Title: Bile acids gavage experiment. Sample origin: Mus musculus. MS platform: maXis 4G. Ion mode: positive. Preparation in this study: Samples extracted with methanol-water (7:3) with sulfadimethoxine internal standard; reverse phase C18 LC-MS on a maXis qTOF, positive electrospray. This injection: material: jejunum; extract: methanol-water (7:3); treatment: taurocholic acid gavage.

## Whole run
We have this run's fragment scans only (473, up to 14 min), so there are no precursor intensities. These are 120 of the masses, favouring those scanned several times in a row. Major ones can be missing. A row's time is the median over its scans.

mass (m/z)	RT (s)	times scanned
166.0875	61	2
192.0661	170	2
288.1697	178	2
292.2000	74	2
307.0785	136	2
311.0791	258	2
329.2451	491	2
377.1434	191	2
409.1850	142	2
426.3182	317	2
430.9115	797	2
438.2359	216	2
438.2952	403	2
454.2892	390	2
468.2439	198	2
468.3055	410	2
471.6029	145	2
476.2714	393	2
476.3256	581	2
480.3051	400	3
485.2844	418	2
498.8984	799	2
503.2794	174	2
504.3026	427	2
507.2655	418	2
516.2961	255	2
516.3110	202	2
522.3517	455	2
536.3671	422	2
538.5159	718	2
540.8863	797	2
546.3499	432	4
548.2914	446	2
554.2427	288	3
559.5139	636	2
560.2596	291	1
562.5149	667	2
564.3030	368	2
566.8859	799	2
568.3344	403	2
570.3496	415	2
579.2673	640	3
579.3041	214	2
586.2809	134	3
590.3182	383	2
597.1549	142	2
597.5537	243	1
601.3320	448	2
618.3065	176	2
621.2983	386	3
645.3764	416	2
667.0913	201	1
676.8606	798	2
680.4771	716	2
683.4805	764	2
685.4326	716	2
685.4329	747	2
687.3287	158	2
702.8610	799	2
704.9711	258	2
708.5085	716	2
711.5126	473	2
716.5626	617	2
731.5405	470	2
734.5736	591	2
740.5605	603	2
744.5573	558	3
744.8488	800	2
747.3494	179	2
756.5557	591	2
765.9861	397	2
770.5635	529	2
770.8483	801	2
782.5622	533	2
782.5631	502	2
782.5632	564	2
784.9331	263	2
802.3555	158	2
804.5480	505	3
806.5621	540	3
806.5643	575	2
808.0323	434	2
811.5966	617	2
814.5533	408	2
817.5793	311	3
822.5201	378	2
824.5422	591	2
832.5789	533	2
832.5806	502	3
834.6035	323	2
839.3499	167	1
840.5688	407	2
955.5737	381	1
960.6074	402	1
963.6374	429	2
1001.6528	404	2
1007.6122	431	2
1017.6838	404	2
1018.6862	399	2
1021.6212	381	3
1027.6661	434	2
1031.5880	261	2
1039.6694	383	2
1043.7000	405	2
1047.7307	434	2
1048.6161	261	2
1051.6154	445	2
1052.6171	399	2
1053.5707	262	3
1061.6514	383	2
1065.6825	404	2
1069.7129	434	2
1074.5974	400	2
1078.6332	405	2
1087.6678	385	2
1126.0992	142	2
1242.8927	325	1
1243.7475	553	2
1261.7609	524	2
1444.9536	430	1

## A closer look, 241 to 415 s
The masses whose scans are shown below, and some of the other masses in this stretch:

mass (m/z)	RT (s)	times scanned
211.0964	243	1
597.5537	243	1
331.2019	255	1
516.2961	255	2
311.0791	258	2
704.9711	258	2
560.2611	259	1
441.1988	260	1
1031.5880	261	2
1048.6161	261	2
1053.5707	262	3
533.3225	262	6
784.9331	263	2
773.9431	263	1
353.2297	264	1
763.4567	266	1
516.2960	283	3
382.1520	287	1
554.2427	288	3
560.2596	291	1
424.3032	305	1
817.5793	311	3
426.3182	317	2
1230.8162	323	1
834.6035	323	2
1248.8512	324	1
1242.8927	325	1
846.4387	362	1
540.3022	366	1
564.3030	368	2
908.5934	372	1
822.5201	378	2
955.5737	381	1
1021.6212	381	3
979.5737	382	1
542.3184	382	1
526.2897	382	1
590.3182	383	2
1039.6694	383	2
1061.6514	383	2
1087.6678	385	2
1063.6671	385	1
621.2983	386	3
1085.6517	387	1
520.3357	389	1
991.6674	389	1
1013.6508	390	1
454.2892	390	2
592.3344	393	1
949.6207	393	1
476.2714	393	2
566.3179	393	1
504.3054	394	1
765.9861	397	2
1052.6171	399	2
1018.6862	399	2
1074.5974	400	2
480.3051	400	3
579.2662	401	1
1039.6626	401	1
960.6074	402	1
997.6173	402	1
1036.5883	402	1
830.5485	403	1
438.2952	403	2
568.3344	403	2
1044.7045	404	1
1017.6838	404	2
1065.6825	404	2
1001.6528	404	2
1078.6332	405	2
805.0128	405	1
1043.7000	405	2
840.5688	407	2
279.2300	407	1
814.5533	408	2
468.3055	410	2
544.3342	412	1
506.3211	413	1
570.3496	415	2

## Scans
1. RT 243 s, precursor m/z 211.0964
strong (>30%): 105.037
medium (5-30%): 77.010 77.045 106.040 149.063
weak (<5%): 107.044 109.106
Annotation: Tentative composition C11H15O4+. A better scan would help confirm this. Much of the strong signal is not assigned to this ion.

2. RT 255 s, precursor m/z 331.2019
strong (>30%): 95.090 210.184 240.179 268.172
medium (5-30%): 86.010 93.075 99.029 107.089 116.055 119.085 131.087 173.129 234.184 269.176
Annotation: Tentative composition C16H31N2O3S+. The call may need more than this one scan. (p = 0.72).
Peak assignments:
- 119.085 = C9H11+
- 173.129 = C8H17N2O2+ (C8H14OS lost)
- 210.184 = C13H24NO+ (C3H7NO2S lost)
- 234.184 = C15H24NO+
- 240.179 = C14H26NS+ (C2H5NO3 lost)
- 268.172 = C15H26NOS+ (CH5NO2 lost)

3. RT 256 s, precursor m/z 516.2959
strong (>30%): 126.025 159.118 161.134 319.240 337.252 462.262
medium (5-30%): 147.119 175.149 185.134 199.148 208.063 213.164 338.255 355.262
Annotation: Ion formula C26H46NO7S+; adduct and structure open. (p = 1.00).
Peak assignments:
- 159.118 = C12H15+
- 161.134 = C12H17+
- 175.149 = C13H19+
- 199.148 = C15H19+
- 208.063 = C7H14NO4S+
- 213.164 = C16H21+
- 337.252 = C24H33O+
- 355.262 = C24H35O2+

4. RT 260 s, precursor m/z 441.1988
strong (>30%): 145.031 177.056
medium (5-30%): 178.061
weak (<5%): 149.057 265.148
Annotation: Ion formula C24H29N2O6+; adduct and structure open. A better scan would help confirm this.

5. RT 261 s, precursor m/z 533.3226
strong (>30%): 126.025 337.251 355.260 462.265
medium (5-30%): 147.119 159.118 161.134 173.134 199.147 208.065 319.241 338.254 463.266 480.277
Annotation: Formula C26H45NO7S, ion [M+NH4]+. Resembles Taurocholic acid (CC(CCC(=O)NCCS(=O)(=O)O)C1CCC2C3C(O)CC4CC(O)CCC4(C)C3CC(O)C12C) but not peak for peak; possibly an isomer. Ambiguous: taurohyocholic acid (CC(CCC(=O)NCCS(=O)(=O)O)C1CCC2C3C(O)C(O)C4CC(O)CCC4(C)C3CCC12C) fits too.
Peak assignments:
- 126.025 = C5H6N2S+•
- 159.118 = C12H15+
- 199.147 = C15H19+
- 208.065 = C7H14NO4S+
- 480.277 = C26H42NO5S+ (2 H2O + NH3 lost)

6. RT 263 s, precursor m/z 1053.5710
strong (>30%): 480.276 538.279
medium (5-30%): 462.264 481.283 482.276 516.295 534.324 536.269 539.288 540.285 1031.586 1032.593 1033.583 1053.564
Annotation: Comes out with scan 5, and together they fit one molecule, C26H45NO7S, as [M+NH4]+ there and [2M+Na]+ here. The ion is then C52H90N2NaO14S2+.

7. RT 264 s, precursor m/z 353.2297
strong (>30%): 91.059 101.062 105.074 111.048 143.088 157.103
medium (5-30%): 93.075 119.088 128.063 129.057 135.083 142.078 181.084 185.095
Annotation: Ion formula C20H33O5+; adduct and structure open. A better scan would help confirm this. Much of the strong signal is not assigned to this ion.

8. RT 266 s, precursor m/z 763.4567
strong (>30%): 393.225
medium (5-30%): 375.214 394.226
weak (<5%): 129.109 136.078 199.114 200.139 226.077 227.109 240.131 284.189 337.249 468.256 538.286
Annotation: Tentative composition C40H68NaO12+. A better scan would help confirm this. (p = 0.78).
Peak assignments:
- 375.214 = C20H32NaO5+
- 393.225 = C20H34NaO6+

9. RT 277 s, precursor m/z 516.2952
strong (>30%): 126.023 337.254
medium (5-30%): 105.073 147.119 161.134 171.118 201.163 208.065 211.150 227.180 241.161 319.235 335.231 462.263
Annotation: Ion formula C26H46NO7S+; adduct and structure open.

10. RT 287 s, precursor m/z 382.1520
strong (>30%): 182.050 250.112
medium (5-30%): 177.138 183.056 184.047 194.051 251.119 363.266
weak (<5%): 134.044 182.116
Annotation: Likely CSc1nc(NCC=C(C)C)c2ncn(C3OC(CO)C(O)C3O)c2n1 (C16H23N5O4S, [M+H]+). (p = 0.73).
Peak assignments:
- 182.050 = C6H8N5S+
- 184.047 = C5H6N5O3+ (C11H18OS lost)
- 194.051 = C7H8N5S+ (C9H16O4 lost)
- 250.112 = C11H16N5S+ (C5H8O4 lost)
Possible structures for C16H23N5O4S [M+H]+ (probability):
- CSc1nc(NCC=C(C)C)c2ncn(C3OC(CO)C(O)C3O)c2n1, p=0.73
- not listed, p=0.27

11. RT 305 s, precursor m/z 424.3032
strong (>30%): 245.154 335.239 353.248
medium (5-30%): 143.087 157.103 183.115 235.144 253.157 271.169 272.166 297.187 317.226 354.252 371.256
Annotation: Ion formula C24H42NO5+; adduct and structure open. A better scan would help confirm this. Much of the strong signal is not assigned to this ion.

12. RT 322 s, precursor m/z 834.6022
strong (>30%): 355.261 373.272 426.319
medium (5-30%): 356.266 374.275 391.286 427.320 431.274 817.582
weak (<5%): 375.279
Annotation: Ion formula C48H84NO10+; adduct and structure open. Another ion of the same compound would help confirm this.

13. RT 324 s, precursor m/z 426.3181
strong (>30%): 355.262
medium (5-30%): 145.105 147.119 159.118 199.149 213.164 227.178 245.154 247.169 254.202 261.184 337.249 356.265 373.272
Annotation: Ion formula C24H44NO5+; adduct and structure open. A better scan would help confirm this.

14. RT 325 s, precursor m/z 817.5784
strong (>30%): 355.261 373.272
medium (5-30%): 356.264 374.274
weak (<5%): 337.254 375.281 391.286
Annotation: Ion formula C48H81O10+; adduct and structure open. A better scan would help confirm this.

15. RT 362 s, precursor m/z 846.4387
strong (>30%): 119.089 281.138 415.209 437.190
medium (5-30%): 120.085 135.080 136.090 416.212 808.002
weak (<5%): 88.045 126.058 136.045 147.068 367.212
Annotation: Tentative composition C48H64NO12+. Another ion of the same compound would help confirm this. (p = 0.70).
Peak assignments:
- 135.080 = C9H11O+
- 281.138 = C15H21O5+
- 415.209 = C31H27O+
- 437.190 = C33H25O+

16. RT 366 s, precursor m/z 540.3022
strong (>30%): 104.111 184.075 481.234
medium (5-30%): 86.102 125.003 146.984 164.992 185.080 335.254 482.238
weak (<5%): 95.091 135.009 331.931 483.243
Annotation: Tentative composition C26H48NNaO7P+. A better scan would help confirm this. (p = 0.78).
Peak assignments:
- 146.984 = C4H4O4P+
- 164.992 = C2H7NaO5P+
- 184.075 = C5H15NO4P+
- 481.234 = C23H39NaO7P+ (C3H9N lost)

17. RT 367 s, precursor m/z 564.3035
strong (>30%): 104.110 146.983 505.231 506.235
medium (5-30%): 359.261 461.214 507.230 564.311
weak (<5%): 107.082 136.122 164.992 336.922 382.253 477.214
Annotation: Tentative composition C28H48NNaO7P+. A better scan would help confirm this.

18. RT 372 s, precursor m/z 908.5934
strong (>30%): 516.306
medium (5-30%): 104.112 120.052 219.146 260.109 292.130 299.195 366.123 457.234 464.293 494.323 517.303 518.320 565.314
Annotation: Tentative composition C50H87NO11P+. A better scan would help confirm this. (p = 0.68).
Peak assignments:
- 260.109 = C18H14NO+
- 292.130 = C12H23NO5P+
- 457.234 = C23H38O7P+
- 464.293 = C26H43NO4P+
- 494.323 = C24H49NO7P+
- 565.314 = C27H50O10P+

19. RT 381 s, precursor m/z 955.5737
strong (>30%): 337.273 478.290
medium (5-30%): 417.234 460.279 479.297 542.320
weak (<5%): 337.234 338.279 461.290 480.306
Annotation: Tentative composition C46H89N2O14P2+. (p = 0.82).
Peak assignments:
- 337.234 = C15H33N2O6+
- 337.273 = C21H37O3+

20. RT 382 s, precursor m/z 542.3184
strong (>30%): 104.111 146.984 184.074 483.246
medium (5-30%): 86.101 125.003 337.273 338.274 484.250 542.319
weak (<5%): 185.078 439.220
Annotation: Tentative composition C26H50NNaO7P+.

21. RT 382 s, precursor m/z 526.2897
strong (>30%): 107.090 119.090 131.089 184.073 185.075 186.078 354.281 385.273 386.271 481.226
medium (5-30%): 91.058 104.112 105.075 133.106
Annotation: Ion formula C27H45NO7P+; adduct and structure open. A better scan would help confirm this.

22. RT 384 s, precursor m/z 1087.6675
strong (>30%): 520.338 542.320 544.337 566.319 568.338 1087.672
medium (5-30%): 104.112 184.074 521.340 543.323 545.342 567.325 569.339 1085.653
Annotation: Ion formula C56H101N2O14P2+; adduct and structure open. A better scan would help confirm this. Much of the strong signal is not assigned to this ion.

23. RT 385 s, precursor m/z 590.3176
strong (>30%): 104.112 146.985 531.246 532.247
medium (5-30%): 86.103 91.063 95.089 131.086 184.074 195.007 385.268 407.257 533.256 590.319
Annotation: Ion formula C30H50NNaO7P+; adduct and structure open.

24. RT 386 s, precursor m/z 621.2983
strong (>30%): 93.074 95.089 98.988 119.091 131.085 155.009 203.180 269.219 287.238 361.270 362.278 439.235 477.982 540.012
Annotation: Ion formula C29H50O12P+; adduct and structure open. A better scan would help confirm this.

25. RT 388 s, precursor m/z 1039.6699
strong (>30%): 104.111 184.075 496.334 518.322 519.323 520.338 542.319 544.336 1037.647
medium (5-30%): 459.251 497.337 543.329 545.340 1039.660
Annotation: Tentative composition C52H101N2O14P2+. A better scan would help confirm this.

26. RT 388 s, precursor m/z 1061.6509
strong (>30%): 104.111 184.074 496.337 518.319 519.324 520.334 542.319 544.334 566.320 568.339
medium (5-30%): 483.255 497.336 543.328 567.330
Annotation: Tentative composition C52H100N2NaO14P2+. A better scan would help confirm this. Much of the strong signal is not assigned to this ion.

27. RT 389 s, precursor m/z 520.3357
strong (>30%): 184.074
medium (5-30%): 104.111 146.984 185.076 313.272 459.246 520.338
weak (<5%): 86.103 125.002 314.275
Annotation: Tentatively the lipid LPC 18:2 (C26H50NO7P, [M+H]+). (p = 0.54).
Peak assignments:
- 146.984 = C4H4O4P+
- 184.074 = C5H15NO4P+
- 520.338 = C26H51NO7P+ (precursor)

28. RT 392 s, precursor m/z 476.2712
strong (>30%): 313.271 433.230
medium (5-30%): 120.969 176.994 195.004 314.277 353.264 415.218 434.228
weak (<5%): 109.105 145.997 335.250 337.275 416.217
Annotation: Tentative composition C21H44NNaO7P+. A better scan would help confirm this.

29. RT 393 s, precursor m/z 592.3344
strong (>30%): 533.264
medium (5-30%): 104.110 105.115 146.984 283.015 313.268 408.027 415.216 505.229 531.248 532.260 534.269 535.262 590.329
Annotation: Tentatively the lipid LPC 22:5 (C30H52NO7P, [M+Na]+). (p = 0.63).
Peak assignments:
- 146.984 = C4H4O4P+
- 533.264 = C27H43NaO7P+ (C3H9N lost)

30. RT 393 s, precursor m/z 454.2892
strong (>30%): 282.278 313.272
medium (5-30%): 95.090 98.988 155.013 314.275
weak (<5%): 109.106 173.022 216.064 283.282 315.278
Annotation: lysophosphatidylethanolamine; LPE 16:0; C21H44NO7P; [M+H]+. Branching and the place of the chain on the backbone are not determined.
Peak assignments:
- 282.278 = C18H36NO+ (C3H9O6P lost)
- 313.272 = C19H37O3+ (C2H8NO4P lost)

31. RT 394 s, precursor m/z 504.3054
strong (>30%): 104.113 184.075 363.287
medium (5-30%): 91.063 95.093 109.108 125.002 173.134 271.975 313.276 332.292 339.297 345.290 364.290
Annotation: Tentative composition C25H47NO7P+.

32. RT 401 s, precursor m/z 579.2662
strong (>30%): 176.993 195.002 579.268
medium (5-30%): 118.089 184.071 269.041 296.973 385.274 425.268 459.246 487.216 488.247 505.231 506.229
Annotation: Tentatively the lipid LPG 22:6 (C28H45O9P, [M+Na]+). A better scan would help confirm this. (p = 0.62).
Peak assignments:
- 176.993 = C3H7NaO5P+
- 195.002 = C3H9NaO6P+
- 269.041 = C6H15NaO8P+
- 505.231 = C25H39NaO7P+ (C3H6O2 lost)
- 579.268 = C28H45NaO9P+ (precursor)

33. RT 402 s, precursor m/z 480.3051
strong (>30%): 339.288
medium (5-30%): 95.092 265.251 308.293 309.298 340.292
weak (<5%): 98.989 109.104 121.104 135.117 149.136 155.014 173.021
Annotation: Fragments are those of a lysophosphatidylethanolamine. Mass fits LPE 18:1, C23H46NO7P, as [M+H]+.
Peak assignments:
- 135.117 = C10H15+
- 339.288 = C21H39O3+ (C2H8NO4P lost)

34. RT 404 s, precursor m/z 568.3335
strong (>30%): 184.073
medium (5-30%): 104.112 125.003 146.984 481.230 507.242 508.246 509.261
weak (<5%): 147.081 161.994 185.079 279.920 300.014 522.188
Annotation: Probably LPC 22:6, C30H50NO7P, as [M+H]+. A better scan would help confirm this. (p = 0.71).
Peak assignments:
- 146.984 = C4H4O4P+
- 147.081 = C10H11O+
- 161.994 = C4H5NO4P+
- 184.073 = C5H15NO4P+

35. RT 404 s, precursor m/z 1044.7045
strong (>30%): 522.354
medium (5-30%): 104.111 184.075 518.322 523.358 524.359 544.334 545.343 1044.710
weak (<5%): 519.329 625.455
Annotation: Ion formula C52H105N2O14P2+; adduct and structure open. What was isolated is the M+1 isotope of that ion.

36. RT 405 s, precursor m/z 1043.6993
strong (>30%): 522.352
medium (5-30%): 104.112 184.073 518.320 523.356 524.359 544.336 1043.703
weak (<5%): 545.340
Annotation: Ion formula C52H105N2O14P2+; adduct and structure open. Much of the strong signal is not assigned to this ion.

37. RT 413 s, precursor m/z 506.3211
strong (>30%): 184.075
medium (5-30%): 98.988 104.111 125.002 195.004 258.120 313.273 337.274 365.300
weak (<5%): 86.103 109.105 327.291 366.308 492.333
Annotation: Ion formula C25H49NO7P+; adduct and structure open. (p = 0.99). Class: Glycerophospholipids.
Peak assignments:
- 184.075 = C12H10NO+
- 313.273 = C19H37O3+ (C6H12NO4P lost)
- 337.274 = C21H37O3+ (C4H12NO4P lost)

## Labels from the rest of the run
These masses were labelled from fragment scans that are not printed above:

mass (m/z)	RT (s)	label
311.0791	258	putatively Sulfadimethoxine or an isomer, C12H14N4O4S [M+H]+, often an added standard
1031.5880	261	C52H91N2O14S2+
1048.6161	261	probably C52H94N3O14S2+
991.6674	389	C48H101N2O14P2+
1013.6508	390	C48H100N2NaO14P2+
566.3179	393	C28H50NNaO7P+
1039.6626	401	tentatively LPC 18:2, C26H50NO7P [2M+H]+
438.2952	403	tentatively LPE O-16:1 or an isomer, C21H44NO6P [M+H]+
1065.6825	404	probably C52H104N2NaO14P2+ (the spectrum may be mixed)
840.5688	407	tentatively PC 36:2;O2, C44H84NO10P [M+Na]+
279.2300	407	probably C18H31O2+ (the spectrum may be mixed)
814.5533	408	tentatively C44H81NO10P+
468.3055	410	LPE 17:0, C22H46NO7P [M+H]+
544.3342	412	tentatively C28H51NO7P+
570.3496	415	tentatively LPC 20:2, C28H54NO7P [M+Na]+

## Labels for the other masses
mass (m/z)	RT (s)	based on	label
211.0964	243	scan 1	tentatively C11H15O4+ (the spectrum may be mixed)
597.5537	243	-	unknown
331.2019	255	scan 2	tentatively C16H31N2O3S+
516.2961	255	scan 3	C26H46NO7S+
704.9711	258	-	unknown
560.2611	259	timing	probably [M+2Na-H]+ of the molecule that gives 533.3225 (tentatively Taurocholic acid or an isomer)
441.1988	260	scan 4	probably C24H29N2O6+
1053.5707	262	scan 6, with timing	probably [2M+Na]+ of the molecule that gives 533.3225 (tentatively Taurocholic acid or an isomer)
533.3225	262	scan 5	tentatively Taurocholic acid or an isomer, C26H45NO7S [M+NH4]+
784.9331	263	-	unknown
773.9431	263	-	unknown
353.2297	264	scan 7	probably C20H33O5+ (the spectrum may be mixed)
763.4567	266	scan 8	tentatively C40H68NaO12+
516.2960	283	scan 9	probably C26H46NO7S+
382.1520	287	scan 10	likely CSc1nc(NCC=C(C)C)c2ncn(C3OC(CO)C(O)C3O)c2n1, C16H23N5O4S [M+H]+
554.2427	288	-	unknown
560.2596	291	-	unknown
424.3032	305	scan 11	probably C24H42NO5+ (the spectrum may be mixed)
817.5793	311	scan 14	probably C48H81O10+
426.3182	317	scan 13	probably C24H44NO5+
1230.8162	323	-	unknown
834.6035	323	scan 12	probably C48H84NO10+
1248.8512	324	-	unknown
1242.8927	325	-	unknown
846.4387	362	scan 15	tentatively C48H64NO12+
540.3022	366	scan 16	tentatively C26H48NNaO7P+
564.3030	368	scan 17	tentatively C28H48NNaO7P+
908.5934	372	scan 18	tentatively C50H87NO11P+
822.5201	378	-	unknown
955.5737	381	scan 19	tentatively C46H89N2O14P2+
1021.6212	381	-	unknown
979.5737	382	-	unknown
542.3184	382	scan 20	tentatively C26H50NNaO7P+
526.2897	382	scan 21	probably C27H45NO7P+
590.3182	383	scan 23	probably C30H50NNaO7P+
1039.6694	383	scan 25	tentatively C52H101N2O14P2+
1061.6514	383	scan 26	tentatively C52H100N2NaO14P2+ (the spectrum may be mixed)
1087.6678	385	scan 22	probably C56H101N2O14P2+ (the spectrum may be mixed)
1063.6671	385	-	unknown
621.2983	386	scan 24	probably C29H50O12P+
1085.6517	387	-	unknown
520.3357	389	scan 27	tentatively LPC 18:2, C26H50NO7P [M+H]+
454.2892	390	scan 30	LPE 16:0, C21H44NO7P [M+H]+
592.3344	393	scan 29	tentatively LPC 22:5, C30H52NO7P [M+Na]+
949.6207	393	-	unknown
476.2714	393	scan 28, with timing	probably [M+Na]+ of the molecule that gives 454.2892 (LPE 16:0)
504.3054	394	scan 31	tentatively C25H47NO7P+
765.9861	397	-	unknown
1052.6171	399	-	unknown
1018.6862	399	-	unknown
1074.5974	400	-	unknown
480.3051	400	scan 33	LPE 18:1, C23H46NO7P [M+H]+
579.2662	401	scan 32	tentatively LPG 22:6, C28H45O9P [M+Na]+
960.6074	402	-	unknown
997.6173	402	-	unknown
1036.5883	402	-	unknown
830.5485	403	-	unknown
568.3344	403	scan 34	likely LPC 22:6, C30H50NO7P [M+H]+
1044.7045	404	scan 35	perhaps an isotope peak of C52H105N2O14P2+
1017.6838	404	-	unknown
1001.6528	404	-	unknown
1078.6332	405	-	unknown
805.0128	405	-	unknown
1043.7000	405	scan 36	probably C52H105N2O14P2+ (the spectrum may be mixed)
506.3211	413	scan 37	C25H49NO7P+

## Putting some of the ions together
- At 262 s, 3 masses probably come from one molecule, tentatively Taurocholic acid or an isomer (C26H45NO7S): 533.3225 [M+NH4]+, 560.2611 [M+2Na-H]+ and 1053.5707 [2M+Na]+.
- At 390 s, 2 masses probably come from one molecule, LPE 16:0 (C21H44NO7P): 454.2892 [M+H]+ and 476.2714 [M+Na]+.